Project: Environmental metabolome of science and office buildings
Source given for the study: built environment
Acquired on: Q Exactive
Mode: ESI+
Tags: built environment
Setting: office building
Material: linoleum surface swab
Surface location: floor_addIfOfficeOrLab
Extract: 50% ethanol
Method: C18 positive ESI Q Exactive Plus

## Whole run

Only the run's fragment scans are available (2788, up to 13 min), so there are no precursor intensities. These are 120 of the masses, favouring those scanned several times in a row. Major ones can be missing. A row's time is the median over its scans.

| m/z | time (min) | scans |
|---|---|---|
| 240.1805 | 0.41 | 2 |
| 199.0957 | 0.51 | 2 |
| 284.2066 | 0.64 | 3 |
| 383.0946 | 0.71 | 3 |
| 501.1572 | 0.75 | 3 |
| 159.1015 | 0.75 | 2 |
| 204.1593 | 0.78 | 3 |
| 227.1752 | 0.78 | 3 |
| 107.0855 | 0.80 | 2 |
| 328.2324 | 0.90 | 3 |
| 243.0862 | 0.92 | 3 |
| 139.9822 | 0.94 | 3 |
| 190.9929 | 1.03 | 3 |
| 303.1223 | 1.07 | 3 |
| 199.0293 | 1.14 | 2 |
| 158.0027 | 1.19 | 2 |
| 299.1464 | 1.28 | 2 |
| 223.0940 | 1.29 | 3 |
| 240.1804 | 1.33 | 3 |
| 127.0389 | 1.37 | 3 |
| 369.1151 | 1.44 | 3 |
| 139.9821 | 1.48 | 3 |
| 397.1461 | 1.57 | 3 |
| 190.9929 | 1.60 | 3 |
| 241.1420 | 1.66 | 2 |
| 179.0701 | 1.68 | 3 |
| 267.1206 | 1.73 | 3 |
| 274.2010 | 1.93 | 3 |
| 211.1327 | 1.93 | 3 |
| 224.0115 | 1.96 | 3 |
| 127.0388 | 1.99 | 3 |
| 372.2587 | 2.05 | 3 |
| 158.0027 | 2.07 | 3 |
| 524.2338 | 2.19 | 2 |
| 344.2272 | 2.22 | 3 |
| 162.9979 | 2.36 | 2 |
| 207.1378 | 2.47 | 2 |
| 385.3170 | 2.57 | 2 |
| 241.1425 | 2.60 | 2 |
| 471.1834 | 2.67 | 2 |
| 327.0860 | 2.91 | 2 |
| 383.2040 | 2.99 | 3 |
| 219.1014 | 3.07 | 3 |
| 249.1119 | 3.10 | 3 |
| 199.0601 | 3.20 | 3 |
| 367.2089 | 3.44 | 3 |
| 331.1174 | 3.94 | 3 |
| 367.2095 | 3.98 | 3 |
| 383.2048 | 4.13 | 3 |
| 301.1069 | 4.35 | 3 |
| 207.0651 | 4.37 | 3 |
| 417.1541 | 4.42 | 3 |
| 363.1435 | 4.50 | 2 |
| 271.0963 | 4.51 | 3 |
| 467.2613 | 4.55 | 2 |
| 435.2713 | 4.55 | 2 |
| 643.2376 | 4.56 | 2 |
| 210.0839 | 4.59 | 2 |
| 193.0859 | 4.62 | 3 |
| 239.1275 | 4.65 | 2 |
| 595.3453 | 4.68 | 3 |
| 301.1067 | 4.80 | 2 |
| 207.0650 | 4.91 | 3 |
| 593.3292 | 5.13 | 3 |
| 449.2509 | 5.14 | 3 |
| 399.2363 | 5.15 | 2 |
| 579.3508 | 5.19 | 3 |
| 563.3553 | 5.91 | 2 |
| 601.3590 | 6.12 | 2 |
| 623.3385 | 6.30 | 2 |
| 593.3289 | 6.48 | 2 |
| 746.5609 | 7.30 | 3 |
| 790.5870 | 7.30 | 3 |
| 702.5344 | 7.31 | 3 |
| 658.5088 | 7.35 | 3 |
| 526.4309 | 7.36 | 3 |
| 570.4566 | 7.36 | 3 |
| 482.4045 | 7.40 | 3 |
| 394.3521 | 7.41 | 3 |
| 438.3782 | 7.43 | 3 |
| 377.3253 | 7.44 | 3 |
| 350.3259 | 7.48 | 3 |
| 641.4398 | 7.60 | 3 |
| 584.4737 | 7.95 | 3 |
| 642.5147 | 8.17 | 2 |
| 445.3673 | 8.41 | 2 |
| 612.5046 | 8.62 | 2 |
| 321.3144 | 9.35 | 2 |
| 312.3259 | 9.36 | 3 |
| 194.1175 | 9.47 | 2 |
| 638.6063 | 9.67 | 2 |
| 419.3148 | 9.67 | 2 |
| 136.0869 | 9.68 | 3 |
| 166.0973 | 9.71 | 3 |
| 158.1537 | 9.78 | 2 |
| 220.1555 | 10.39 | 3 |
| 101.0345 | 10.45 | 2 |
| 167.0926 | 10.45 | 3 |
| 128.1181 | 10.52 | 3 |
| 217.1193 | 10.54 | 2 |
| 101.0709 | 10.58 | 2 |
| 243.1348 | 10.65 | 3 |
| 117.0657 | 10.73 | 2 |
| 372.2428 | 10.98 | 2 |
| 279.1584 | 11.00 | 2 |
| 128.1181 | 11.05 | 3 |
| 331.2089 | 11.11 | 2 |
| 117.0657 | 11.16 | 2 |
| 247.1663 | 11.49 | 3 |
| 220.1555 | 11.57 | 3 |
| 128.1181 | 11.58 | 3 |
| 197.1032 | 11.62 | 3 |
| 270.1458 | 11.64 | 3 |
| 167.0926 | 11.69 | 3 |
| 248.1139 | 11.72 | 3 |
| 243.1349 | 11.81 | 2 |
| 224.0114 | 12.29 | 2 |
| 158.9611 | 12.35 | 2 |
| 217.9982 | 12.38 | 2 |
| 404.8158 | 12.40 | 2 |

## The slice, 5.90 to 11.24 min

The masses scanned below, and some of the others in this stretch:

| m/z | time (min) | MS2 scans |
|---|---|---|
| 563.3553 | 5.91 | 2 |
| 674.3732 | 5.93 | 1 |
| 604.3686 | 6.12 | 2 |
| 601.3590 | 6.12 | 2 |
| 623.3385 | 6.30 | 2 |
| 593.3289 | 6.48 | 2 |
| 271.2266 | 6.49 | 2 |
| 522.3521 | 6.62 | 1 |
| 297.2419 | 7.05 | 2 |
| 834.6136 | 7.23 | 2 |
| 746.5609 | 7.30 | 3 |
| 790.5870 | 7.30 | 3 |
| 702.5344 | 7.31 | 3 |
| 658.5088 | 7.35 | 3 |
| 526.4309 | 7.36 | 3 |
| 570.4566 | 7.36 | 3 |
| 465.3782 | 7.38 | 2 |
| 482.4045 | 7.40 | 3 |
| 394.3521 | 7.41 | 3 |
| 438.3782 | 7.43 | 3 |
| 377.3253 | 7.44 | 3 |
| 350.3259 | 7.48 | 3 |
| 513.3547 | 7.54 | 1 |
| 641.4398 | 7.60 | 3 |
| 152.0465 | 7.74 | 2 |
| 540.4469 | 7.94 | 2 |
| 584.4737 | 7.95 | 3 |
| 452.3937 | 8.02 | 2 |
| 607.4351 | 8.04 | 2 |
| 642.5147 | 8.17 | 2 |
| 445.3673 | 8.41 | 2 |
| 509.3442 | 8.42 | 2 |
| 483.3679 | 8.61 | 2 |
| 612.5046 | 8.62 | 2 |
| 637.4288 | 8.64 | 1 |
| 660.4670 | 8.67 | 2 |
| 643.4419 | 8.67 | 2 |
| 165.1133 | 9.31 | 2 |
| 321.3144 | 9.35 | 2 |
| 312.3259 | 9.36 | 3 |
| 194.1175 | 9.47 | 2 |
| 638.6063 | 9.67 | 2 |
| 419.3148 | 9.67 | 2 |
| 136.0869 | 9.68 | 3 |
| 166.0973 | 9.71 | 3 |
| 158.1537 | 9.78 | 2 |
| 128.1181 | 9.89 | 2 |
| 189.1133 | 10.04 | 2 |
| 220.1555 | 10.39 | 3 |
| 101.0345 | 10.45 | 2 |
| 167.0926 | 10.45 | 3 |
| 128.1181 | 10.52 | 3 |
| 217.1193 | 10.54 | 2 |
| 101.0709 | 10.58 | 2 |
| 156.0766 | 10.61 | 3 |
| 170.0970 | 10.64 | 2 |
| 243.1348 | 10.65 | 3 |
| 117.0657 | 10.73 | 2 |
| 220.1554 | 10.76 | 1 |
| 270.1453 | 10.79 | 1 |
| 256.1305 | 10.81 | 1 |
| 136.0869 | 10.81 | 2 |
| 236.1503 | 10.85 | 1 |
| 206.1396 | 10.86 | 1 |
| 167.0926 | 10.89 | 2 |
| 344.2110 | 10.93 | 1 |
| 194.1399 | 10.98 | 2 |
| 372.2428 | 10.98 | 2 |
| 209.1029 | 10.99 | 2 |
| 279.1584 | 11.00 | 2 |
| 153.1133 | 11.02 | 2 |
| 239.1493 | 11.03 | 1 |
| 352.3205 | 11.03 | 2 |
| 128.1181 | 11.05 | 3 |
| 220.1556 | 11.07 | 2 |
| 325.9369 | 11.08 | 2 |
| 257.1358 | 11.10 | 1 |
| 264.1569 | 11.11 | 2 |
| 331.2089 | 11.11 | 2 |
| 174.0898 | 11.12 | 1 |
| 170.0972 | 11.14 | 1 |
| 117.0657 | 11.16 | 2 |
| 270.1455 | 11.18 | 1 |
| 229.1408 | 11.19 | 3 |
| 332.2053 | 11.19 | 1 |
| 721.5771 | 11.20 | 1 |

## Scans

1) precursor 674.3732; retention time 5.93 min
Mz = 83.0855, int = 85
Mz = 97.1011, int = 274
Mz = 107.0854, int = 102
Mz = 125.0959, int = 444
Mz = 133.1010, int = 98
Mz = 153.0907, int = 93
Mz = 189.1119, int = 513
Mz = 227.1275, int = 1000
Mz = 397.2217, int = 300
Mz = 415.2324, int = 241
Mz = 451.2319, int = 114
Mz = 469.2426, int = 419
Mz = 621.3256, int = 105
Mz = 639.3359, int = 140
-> Ion formula C33H56NO13+; adduct and structure open. This ion alone may not settle the call.
Peaks: m/z 639.3359 C33H51O12+ loss of H2O + NH3; m/z 621.3256 C33H49O11+ loss of 2 H2O + NH3; m/z 469.2426 C24H37O9+; m/z 451.2319 C24H35O8+; m/z 415.2324 C21H35O8+; m/z 397.2217 C21H33O7+; m/z 227.1275 C12H19O4+; m/z 189.1119 C9H17O4+; m/z 153.0907 C9H13O2+; m/z 133.1010 C10H13+; m/z 125.0959 C8H13O+; m/z 107.0854 C8H11+; m/z 97.1011 C7H13+; m/z 83.0855 C6H11+

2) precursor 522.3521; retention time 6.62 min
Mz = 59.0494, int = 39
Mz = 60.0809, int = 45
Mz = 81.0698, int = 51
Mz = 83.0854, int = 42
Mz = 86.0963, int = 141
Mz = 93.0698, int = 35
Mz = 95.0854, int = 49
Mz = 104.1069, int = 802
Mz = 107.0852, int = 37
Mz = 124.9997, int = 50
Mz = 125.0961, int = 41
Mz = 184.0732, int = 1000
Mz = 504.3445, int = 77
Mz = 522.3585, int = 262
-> Ion formula C26H53NO7P+; adduct and structure open. Likely class: Glycerophospholipids.
Peaks: m/z 522.3585 C26H53NO7P+ (precursor); m/z 504.3445 C26H51NO6P+ loss of H2O; m/z 184.0732 C5H15NO4P+; m/z 125.0961 C8H13O+; m/z 124.9997 C2H6O4P+; m/z 104.1069 C5H14NO+; m/z 95.0854 C7H11+; m/z 86.0963 C5H12N+; m/z 83.0854 C6H11+; m/z 81.0698 C6H9+; m/z 60.0809 C3H10N+

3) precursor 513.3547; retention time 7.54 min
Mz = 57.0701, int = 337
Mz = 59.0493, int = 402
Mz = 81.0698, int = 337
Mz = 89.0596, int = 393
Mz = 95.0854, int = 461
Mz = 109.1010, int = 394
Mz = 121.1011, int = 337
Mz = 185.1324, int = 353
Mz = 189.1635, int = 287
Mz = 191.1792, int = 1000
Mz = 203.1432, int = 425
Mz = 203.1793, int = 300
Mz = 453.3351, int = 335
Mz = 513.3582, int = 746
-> Best formula C32H48O5 as [M+H]+; not identified further.
Peaks: m/z 513.3582 C32H49O5+ (precursor); m/z 453.3351 C30H45O3+ loss of C2H4O2; m/z 203.1793 C15H23+; m/z 203.1432 C14H19O+; m/z 191.1792 C14H23+; m/z 189.1635 C14H21+; m/z 185.1324 C14H17+; m/z 121.1011 C9H13+; m/z 109.1010 C8H13+; m/z 95.0854 C7H11+; m/z 81.0698 C6H9+; m/z 59.0493 C3H7O+; m/z 57.0701 C4H9+

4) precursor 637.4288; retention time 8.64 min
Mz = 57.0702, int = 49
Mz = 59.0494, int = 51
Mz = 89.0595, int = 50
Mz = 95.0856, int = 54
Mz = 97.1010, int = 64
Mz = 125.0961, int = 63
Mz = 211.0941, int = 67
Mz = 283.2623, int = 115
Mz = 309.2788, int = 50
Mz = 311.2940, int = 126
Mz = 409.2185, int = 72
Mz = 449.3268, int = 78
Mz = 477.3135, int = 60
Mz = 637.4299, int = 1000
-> C34H62NaO9+; most likely C34H62O9 as [M+Na]+. No structure assigned. Likely class: Fatty Acyls.
Peaks: m/z 637.4299 C34H62NaO9+ (precursor); m/z 449.3268 C27H45O5+; m/z 409.2185 C20H34NaO7+; m/z 311.2940 C20H39O2+; m/z 309.2788 C20H37O2+; m/z 283.2623 C18H35O2+; m/z 211.0941 C9H16NaO4+; m/z 125.0961 C8H13O+; m/z 97.1010 C7H13+; m/z 95.0856 C7H11+; m/z 59.0494 C3H7O+; m/z 57.0702 C4H9+

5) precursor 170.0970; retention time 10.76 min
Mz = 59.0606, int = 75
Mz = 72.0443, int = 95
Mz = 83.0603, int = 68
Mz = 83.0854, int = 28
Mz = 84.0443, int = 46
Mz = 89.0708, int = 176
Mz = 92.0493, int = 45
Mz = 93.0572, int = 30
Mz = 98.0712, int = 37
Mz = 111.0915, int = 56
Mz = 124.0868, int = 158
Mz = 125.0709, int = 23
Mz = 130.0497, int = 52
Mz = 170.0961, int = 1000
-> Best ion formula, uncertain: C12H12N+.

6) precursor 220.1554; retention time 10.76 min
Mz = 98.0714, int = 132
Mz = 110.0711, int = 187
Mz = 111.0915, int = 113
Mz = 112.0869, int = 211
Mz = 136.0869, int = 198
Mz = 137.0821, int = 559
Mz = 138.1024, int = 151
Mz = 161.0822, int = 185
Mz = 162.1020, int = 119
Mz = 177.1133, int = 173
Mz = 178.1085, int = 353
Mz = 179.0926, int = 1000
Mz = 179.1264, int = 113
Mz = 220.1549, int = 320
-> Best ion formula, uncertain: C11H18N5+.
Peaks: m/z 220.1549 C11H18N5+ (precursor); m/z 178.1085 C8H12N5+ loss of C3H6; m/z 162.1020 C9H12N3+ loss of C2H6N2; m/z 161.0822 C8H9N4+ loss of C3H9N; m/z 138.1024 C7H12N3+ loss of C4H6N2; m/z 137.0821 C6H9N4+ loss of C5H9N; m/z 136.0869 C7H10N3+ loss of C4H8N2; m/z 112.0869 C5H10N3+; m/z 111.0915 C6H11N2+; m/z 110.0711 C5H8N3+; m/z 98.0714 C4H8N3+

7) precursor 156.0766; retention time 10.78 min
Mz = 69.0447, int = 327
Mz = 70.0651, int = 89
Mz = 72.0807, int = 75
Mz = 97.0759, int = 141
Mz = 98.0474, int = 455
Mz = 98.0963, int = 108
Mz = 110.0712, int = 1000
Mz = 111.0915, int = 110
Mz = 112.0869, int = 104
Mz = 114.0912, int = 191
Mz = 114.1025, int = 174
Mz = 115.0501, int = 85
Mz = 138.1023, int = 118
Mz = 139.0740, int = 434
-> Likely histidine, NC(Cc1c[nH]cn1)C(=O)O (C6H9N3O2, [M+H]+).
Peaks: m/z 139.0740 C6H9N3O+•; m/z 115.0501 C4H7N2O2+ loss of C2H3N; m/z 112.0869 C5H10N3+ loss of CO2; m/z 110.0712 C5H8N3+ histidine immonium; m/z 97.0759 C5H9N2+ loss of CHNO2; m/z 72.0807 C4H10N+ loss of C2N2O2; m/z 70.0651 C4H8N+ loss of C2H2N2O2; m/z 69.0447 C3H5N2+ loss of C3H5NO2
Candidates for C6H9N3O2 [M+H]+, with the chance of each: 0.76 histidine, NC(Cc1c[nH]cn1)C(=O)O; 0.24 something else

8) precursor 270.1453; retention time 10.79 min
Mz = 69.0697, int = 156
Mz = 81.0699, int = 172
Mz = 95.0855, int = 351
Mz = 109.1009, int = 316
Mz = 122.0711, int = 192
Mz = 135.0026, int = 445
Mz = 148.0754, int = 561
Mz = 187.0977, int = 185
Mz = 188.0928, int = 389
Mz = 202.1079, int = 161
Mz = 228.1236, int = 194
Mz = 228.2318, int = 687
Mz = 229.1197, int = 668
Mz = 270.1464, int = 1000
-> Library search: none. No confident formula. Low-mass fragments fit 122.0711 C6H8N3+, 109.1009 C8H13+, 95.0855 C7H11+, 81.0699 C6H9+, 69.0697 C5H9+.

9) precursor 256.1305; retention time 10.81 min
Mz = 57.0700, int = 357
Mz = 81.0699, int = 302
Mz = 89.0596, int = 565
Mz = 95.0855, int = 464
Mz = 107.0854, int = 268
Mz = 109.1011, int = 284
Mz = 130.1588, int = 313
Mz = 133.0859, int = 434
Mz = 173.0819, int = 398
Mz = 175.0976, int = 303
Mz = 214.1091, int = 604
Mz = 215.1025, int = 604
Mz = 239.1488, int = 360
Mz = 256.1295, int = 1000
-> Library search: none. No confident formula. Low-mass fragments fit 173.0819 C9H9N4+, 133.0859 C6H13O3+, 130.1588 C8H20N+, 109.1011 C8H13+, 107.0854 C8H11+, 95.0855 C7H11+, 89.0596 C4H9O2+, 81.0699 C6H9+, 57.0700 C4H9+. Commonly read as 133.0859 (polyethylene glycol unit), 89.0596 (polyethylene glycol unit), though other structures fit.

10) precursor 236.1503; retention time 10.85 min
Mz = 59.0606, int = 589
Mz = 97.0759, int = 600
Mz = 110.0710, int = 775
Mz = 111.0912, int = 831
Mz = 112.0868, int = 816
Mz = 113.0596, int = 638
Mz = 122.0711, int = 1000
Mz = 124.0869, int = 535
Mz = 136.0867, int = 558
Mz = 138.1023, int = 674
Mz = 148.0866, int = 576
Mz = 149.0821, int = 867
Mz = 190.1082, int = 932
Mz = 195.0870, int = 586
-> Best ion formula, uncertain: C11H18N5O+. This ion alone may not settle the call.
Peaks: m/z 190.1082 C9H12N5+ loss of C2H6O; m/z 149.0821 C7H9N4+ loss of C4H9NO; m/z 148.0866 C8H10N3+ loss of C3H8N2O; m/z 138.1023 C7H12N3+ loss of C4H6N2O; m/z 136.0867 C7H10N3+; m/z 124.0869 C6H10N3+; m/z 122.0711 C6H8N3+; m/z 112.0868 C5H10N3+; m/z 111.0912 C6H11N2+; m/z 110.0710 C5H8N3+; m/z 97.0759 C5H9N2+; m/z 59.0606 C2H7N2+

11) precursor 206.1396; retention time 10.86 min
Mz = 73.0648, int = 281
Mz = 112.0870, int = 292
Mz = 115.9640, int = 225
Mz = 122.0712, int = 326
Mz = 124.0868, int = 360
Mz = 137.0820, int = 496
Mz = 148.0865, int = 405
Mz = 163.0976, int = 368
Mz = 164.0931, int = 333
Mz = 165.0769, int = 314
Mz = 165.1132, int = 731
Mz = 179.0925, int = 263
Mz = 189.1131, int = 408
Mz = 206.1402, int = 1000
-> Best ion formula, uncertain: C10H16N5+.
Peaks: m/z 206.1402 C10H16N5+ (precursor); m/z 189.1131 C10H13N4+ loss of NH3; m/z 165.1132 C8H13N4+ loss of C2H3N; m/z 164.0931 C7H10N5+ loss of C3H6; m/z 163.0976 C8H11N4+ loss of C2H5N; m/z 148.0865 C8H10N3+ loss of C2H6N2; m/z 137.0820 C6H9N4+ loss of C4H7N; m/z 124.0868 C6H10N3+ loss of C4H6N2; m/z 122.0712 C6H8N3+ loss of C4H8N2; m/z 112.0870 C5H10N3+ loss of C5H6N2

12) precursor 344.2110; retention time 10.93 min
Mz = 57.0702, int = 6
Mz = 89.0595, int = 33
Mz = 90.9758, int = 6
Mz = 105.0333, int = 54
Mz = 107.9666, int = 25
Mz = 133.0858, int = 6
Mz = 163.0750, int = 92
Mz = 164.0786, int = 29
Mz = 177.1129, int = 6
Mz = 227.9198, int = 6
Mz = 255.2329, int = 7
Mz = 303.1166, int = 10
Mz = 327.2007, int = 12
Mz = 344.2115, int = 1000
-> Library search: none. No confident formula. Low-mass fragments fit 133.0858 C6H13O3+, 89.0595 C4H9O2+, 57.0702 C4H9+. Commonly read as 89.0595 (polyethylene glycol unit), though other structures fit.

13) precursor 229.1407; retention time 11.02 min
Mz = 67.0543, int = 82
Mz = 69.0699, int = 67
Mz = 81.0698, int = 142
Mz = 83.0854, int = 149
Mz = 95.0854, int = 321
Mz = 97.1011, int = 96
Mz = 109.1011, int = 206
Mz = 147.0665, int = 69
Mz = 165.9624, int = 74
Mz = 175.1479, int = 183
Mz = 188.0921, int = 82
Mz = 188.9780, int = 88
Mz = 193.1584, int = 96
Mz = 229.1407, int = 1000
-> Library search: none. No confident formula.

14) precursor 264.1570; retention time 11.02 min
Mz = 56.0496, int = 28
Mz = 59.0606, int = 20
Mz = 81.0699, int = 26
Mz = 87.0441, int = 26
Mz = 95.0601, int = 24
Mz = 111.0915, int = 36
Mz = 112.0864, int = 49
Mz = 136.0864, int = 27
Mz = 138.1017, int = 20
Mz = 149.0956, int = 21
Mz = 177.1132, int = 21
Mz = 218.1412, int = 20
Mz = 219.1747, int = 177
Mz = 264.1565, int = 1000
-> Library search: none. No confident formula. Low-mass fragments fit 149.0956 C10H13O+, 112.0864 C5H10N3+, 111.0915 C6H11N2+, 87.0441 C4H7O2+, 81.0699 C6H9+, 59.0606 C2H7N2+, 56.0496 C3H6N+.

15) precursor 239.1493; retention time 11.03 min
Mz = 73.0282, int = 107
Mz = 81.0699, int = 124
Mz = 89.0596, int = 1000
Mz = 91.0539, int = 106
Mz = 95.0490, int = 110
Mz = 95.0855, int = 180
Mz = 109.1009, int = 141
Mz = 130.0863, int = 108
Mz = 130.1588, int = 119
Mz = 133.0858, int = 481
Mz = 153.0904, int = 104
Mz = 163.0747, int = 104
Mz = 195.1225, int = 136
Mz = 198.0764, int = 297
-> Likely pentaethylene glycol, OCCOCCOCCOCCOCCO (C10H22O6, [M+H]+). A better scan would help confirm this.
Peaks: m/z 195.1225 C8H19O5+ loss of C2H4O; m/z 153.0904 C9H13O2+; m/z 133.0858 C6H13O3+ from *CCOCCOCCO; m/z 109.1009 C8H13+; m/z 95.0855 C7H11+; m/z 95.0490 C6H7O+; m/z 91.0539 C7H7+; m/z 89.0596 C4H9O2+ from *CCOCCO; m/z 81.0699 C6H9+; m/z 73.0282 C3H5O2+
Candidates for C10H22O6 [M+H]+, with the chance of each: 0.71 pentaethylene glycol, OCCOCCOCCOCCOCCO; 0.29 something else

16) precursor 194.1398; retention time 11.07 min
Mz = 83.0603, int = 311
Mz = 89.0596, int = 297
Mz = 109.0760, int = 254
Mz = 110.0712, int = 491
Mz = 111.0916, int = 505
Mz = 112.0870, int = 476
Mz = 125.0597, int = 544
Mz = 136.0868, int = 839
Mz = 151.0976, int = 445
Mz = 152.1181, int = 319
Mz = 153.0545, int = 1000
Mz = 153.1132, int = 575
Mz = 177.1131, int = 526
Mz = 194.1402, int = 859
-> Best ion formula, uncertain: C9H16N5+.
Peaks: m/z 194.1402 C9H16N5+ (precursor); m/z 153.1132 C7H13N4+ loss of C2H3N; m/z 152.1181 C8H14N3+ loss of CH2N2; m/z 151.0976 C7H11N4+ loss of C2H5N; m/z 136.0868 C7H10N3+ loss of C2H6N2; m/z 112.0870 C5H10N3+ loss of C4H6N2; m/z 111.0916 C6H11N2+ loss of C3H5N3; m/z 110.0712 C5H8N3+ loss of C4H8N2; m/z 109.0760 C6H9N2+ loss of C3H7N3; m/z 83.0603 C4H7N2+

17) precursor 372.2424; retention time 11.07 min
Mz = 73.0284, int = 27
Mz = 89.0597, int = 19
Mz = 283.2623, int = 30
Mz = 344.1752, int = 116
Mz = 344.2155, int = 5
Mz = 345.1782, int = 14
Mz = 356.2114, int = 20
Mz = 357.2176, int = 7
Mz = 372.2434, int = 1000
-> Best ion formula, uncertain: C25H30N3+.

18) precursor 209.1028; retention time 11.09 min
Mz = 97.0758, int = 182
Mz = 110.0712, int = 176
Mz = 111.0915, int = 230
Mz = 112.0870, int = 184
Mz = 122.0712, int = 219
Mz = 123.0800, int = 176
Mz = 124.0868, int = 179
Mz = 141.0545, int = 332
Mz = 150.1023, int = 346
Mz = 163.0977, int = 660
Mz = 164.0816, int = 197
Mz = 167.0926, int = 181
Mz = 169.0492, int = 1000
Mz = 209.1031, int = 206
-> Best ion formula, uncertain: C9H13N4O2+. A better scan would help confirm this.
Peaks: m/z 209.1031 C9H13N4O2+ (precursor); m/z 167.0926 C7H11N4O+ loss of C2H2O; m/z 164.0816 C8H10N3O+ loss of CH3NO; m/z 163.0977 C8H11N4+ loss of CH2O2; m/z 150.1023 C8H12N3+ loss of CHNO2; m/z 124.0868 C6H10N3+ loss of C3H3NO2; m/z 122.0712 C6H8N3+ loss of C3H5NO2; m/z 112.0870 C5H10N3+ loss of C4H3NO2; m/z 111.0915 C6H11N2+ loss of C3H2N2O2; m/z 110.0712 C5H8N3+ loss of C4H5NO2; m/z 97.0758 C5H9N2+

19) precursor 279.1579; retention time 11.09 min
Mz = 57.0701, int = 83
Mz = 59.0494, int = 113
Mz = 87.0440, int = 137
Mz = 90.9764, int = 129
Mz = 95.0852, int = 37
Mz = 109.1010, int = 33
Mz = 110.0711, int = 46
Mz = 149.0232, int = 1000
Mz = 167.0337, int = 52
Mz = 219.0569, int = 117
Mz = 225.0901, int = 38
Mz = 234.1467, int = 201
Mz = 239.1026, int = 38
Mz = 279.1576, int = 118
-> C16H23O4+; most likely C16H22O4 as [M+H]+. No structure assigned. Likely class: Benzene and substituted derivatives.
Peaks: m/z 279.1576 C16H23O4+ (precursor); m/z 167.0337 C8H7O4+; m/z 149.0232 C8H5O3+; m/z 87.0440 C4H7O2+; m/z 59.0494 C3H7O+; m/z 57.0701 C4H9+
Candidates for C16H22O4 [M+H]+, with the chance of each: 0.20 Dibutyl phthalate, CCCCOC(=O)c1ccccc1C(=O)OCCCC; 0.11 MEHP, CCCCC(CC)COC(=O)c1ccccc1C(=O)O; 0.10 Diisobutyl phthalate, CC(C)COC(=O)c1ccccc1C(=O)OCC(C)C; 0.04 Octyl hydrogen phthalate, CCCCCCCCOC(=O)c1ccccc1C(=O)O; 0.55 something else

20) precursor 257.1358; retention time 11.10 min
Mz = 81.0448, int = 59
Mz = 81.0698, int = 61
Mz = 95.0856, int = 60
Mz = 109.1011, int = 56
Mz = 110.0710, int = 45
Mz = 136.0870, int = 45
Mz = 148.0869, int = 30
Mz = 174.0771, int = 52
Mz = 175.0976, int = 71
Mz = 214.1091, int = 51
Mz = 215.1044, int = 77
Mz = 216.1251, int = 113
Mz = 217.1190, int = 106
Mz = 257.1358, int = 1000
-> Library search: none. No confident formula. Low-mass fragments fit 148.0869 C8H10N3+, 136.0870 C7H10N3+, 110.0710 C5H8N3+, 95.0856 C7H11+, 81.0698 C6H9+, 81.0448 C4H5N2+. Commonly read as 110.0710 (histidine immonium), though other structures fit.

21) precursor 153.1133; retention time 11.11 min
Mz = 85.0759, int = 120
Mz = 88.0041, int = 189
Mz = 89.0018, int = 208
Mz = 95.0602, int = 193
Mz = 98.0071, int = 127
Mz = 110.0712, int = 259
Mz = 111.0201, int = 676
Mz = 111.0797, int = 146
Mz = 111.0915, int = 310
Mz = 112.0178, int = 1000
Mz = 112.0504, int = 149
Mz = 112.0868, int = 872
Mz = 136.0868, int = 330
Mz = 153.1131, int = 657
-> Ion formula C7H13N4+; adduct and structure open.
Peaks: m/z 153.1131 C7H13N4+ (precursor); m/z 136.0868 C7H10N3+ loss of NH3; m/z 112.0868 C5H10N3+ loss of C2H3N; m/z 111.0915 C6H11N2+ loss of CH2N2; m/z 110.0712 C5H8N3+ loss of C2H5N; m/z 95.0602 C5H7N2+ loss of C2H6N2; m/z 85.0759 C4H9N2+ loss of C3H4N2

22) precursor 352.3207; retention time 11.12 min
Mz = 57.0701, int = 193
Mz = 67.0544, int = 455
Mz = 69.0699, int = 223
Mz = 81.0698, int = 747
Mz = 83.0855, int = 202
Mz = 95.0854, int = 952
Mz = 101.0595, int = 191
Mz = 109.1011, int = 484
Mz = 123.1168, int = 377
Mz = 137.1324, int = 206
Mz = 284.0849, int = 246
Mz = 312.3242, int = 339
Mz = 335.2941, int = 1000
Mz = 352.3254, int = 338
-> A weak lead: FA 22:3, C22H38O2, [M+NH4]+.
Peaks: m/z 335.2941 C22H39O2+ loss of NH3; m/z 137.1324 C10H17+; m/z 123.1168 C9H15+; m/z 109.1011 C8H13+; m/z 101.0595 C5H9O2+; m/z 95.0854 C7H11+; m/z 83.0855 C6H11+; m/z 81.0698 C6H9+; m/z 69.0699 C5H9+; m/z 67.0544 C5H7+; m/z 57.0701 C4H9+

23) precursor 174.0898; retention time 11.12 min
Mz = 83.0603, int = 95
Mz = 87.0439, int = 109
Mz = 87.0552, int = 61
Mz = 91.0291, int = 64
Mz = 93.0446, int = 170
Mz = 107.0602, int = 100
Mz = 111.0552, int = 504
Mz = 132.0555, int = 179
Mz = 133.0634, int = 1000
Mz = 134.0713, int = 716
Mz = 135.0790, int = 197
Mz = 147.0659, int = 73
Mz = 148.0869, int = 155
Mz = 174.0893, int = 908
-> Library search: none. No confident formula. Low-mass fragments fit 147.0659 C7H7N4+, 134.0713 C7H8N3+, 132.0555 C7H6N3+, 107.0602 C6H7N2+.

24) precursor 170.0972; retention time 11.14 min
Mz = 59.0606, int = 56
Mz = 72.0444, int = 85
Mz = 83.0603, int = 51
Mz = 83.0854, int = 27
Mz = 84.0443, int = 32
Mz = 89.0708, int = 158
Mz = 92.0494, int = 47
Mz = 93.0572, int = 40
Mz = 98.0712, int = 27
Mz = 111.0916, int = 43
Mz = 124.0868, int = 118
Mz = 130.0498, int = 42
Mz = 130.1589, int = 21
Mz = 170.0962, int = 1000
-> Best ion formula, uncertain: C12H12N+.

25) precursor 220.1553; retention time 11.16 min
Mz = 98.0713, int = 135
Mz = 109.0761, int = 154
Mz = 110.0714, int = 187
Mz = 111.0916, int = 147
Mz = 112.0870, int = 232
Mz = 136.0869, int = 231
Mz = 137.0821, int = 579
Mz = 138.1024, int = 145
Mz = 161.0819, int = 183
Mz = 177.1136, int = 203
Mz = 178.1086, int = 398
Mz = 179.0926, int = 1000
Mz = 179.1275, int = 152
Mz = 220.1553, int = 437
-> Best ion formula, uncertain: C11H18N5+.
Peaks: m/z 220.1553 C11H18N5+ (precursor); m/z 178.1086 C8H12N5+ loss of C3H6; m/z 161.0819 C8H9N4+ loss of C3H9N; m/z 138.1024 C7H12N3+ loss of C4H6N2; m/z 137.0821 C6H9N4+ loss of C5H9N; m/z 136.0869 C7H10N3+ loss of C4H8N2; m/z 112.0870 C5H10N3+; m/z 111.0916 C6H11N2+; m/z 110.0714 C5H8N3+; m/z 109.0761 C6H9N2+; m/z 98.0713 C4H8N3+

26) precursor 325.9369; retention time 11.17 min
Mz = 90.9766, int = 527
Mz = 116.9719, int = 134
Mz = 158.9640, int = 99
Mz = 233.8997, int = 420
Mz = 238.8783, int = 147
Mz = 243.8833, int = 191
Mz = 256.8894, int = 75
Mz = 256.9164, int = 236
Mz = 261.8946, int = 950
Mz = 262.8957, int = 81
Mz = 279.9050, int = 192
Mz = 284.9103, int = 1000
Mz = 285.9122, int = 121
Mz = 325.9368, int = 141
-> Reads as inorganic or metal-containing ion.

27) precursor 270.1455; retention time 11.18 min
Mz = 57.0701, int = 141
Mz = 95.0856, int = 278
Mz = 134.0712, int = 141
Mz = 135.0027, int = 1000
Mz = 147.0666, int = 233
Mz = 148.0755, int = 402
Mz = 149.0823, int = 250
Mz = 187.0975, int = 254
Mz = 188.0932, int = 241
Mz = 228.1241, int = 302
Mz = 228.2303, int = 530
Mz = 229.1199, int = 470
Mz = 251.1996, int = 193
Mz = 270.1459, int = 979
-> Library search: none. No confident formula. Low-mass fragments fit 149.0823 C7H9N4+, 147.0666 C7H7N4+, 134.0712 C7H8N3+, 95.0856 C7H11+, 57.0701 C4H9+.

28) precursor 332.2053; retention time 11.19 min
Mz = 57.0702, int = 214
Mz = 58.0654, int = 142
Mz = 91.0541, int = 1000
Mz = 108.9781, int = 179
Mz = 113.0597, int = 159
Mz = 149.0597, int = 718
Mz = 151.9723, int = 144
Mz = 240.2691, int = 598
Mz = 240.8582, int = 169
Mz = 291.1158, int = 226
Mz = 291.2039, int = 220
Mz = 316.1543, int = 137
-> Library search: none. No confident formula. Low-mass fragments fit 113.0597 C6H9O2+, 91.0541 C7H7+, 58.0654 C3H8N+, 57.0702 C4H9+. Commonly read as 91.0541 (benzyl or tropylium), though other structures fit.

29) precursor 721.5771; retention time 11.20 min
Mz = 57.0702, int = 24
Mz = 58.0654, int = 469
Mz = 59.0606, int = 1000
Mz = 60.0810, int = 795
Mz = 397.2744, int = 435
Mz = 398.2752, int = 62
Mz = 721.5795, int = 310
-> Best ion formula, uncertain: C42H82NaO5S+. This ion alone may not settle the call. Much of the strong signal is not assigned to this ion.

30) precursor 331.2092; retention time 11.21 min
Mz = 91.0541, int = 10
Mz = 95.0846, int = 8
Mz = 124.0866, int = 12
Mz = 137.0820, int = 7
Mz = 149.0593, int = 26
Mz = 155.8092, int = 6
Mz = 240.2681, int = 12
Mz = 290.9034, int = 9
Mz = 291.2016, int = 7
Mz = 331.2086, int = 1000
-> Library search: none. No confident formula. Low-mass fragments fit 137.0820 C6H9N4+, 124.0866 C6H10N3+, 91.0541 C7H7+. Commonly read as 91.0541 (benzyl or tropylium), though other structures fit.

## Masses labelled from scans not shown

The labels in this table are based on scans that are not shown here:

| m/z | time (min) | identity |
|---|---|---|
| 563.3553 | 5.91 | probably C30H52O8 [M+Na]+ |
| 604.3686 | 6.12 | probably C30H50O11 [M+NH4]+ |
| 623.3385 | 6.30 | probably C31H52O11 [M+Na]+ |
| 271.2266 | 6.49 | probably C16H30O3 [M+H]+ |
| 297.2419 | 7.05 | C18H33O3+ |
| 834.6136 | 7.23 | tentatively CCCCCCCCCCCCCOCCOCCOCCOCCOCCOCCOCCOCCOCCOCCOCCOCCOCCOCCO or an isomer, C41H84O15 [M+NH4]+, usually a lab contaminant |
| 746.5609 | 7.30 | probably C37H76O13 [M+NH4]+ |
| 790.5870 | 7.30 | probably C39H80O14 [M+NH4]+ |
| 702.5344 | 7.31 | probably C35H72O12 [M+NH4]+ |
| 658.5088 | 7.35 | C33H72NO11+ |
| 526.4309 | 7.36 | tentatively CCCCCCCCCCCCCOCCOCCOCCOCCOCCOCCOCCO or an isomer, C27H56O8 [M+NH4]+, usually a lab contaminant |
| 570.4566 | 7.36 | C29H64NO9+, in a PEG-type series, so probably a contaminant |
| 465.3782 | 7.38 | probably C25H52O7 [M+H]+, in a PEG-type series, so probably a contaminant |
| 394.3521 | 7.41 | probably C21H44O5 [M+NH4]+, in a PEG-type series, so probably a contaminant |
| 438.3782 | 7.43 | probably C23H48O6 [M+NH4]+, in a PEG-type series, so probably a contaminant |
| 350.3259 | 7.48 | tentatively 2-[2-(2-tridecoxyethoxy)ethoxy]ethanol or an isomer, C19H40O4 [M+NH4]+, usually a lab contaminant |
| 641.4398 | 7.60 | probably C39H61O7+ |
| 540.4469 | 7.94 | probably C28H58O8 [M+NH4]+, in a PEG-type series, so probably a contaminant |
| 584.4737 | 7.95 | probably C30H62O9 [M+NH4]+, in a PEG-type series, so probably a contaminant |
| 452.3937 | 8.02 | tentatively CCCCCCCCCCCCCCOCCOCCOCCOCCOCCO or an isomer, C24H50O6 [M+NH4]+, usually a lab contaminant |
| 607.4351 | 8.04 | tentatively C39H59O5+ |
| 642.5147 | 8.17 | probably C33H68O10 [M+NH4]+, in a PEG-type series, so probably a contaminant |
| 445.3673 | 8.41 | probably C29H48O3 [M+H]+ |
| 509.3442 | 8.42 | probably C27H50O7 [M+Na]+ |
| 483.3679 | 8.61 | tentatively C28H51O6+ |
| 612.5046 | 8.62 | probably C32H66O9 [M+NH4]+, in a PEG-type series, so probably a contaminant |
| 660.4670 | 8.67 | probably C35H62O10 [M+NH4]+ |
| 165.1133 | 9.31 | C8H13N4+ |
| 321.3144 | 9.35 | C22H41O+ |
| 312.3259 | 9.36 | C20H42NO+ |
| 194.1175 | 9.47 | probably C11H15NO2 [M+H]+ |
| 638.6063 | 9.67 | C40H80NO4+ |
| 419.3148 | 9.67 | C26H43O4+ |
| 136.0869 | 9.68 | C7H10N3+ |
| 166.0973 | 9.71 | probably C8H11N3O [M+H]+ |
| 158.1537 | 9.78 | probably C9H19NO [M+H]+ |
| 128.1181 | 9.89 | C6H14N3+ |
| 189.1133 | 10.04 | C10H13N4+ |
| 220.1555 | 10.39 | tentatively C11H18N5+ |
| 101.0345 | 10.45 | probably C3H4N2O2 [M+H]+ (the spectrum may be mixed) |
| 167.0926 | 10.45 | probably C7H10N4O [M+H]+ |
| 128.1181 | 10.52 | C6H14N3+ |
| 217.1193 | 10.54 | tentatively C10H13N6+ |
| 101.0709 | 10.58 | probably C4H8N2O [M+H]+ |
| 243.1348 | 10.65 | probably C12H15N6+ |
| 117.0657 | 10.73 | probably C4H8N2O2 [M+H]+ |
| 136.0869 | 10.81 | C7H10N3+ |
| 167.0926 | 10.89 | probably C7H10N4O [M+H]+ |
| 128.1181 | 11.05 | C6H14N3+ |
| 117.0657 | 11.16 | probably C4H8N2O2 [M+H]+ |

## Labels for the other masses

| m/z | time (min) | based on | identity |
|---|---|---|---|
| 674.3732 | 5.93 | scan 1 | probably C33H56NO13+ |
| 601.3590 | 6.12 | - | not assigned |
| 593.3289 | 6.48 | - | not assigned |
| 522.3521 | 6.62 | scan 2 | C26H53NO7P+ |
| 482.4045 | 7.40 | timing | probably [M+NH4]+ of the molecule that gives 465.3782 (C25H52O7), in a PEG-type series, so probably a contaminant |
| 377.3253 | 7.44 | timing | probably [M+H]+ of the molecule that gives 394.3521 (C21H44O5), in a PEG-type series, so probably a contaminant |
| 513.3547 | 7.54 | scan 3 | probably C32H48O5 [M+H]+ |
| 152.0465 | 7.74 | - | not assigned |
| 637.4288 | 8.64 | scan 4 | probably C34H62O9 [M+Na]+ |
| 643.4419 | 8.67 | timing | probably [M+H]+ of the molecule that gives 660.4670 (C35H62O10) |
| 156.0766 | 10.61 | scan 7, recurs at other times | likely histidine, C6H9N3O2 [M+H]+ (perhaps background, or a peak's tail) |
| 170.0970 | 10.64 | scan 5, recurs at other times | tentatively C12H12N+ (perhaps background, or a peak's tail) |
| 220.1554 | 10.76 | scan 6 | tentatively C11H18N5+ |
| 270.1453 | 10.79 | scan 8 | not assigned |
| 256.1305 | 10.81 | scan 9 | not assigned |
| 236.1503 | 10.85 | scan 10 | tentatively C11H18N5O+ |
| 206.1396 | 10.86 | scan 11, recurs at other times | tentatively C10H16N5+ (perhaps background, or a peak's tail) |
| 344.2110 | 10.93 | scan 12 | not assigned |
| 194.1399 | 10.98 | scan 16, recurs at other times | tentatively C9H16N5+ (perhaps background, or a peak's tail) |
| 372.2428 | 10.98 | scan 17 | tentatively C25H30N3+ |
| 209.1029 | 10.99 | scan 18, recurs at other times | tentatively C9H13N4O2+ (perhaps background, or a peak's tail) |
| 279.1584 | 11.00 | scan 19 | probably C16H22O4 [M+H]+ |
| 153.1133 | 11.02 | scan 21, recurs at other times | C7H13N4+ (perhaps background, or a peak's tail) |
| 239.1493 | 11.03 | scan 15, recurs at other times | likely pentaethylene glycol, C10H22O6 [M+H]+, usually a lab contaminant (perhaps background, or a peak's tail) |
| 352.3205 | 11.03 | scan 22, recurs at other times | tentatively FA 22:3, C22H38O2 [M+NH4]+ (perhaps background, or a peak's tail) |
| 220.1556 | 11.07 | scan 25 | tentatively C11H18N5+ |
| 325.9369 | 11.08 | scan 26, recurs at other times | probably an inorganic or metal-containing ion (perhaps background, or a peak's tail) |
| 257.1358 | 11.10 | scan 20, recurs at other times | not assigned (perhaps background, or a peak's tail) |
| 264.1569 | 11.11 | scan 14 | not assigned |
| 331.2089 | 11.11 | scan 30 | not assigned |
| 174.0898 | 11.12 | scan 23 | not assigned |
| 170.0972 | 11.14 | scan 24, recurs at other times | tentatively C12H12N+ (perhaps background, or a peak's tail) |
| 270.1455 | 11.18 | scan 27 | not assigned |
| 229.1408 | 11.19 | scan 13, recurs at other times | not assigned (perhaps background, or a peak's tail) |
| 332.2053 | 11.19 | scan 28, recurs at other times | not assigned (perhaps background, or a peak's tail) |
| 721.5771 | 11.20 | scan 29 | tentatively C42H82NaO5S+ (the spectrum may be mixed) |

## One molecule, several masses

- At 7.38 min, 2 masses probably come from one molecule, C25H52O7, in a PEG-type series, so probably a contaminant: 465.3782 [M+H]+ and 482.4045 [M+NH4]+.
- At 7.41 min, 2 masses probably come from one molecule, C21H44O5, in a PEG-type series, so probably a contaminant: 394.3521 [M+NH4]+ and 377.3253 [M+H]+.
- At 8.67 min, 2 masses probably come from one molecule, C35H62O10: 660.4670 [M+NH4]+ and 643.4419 [M+H]+.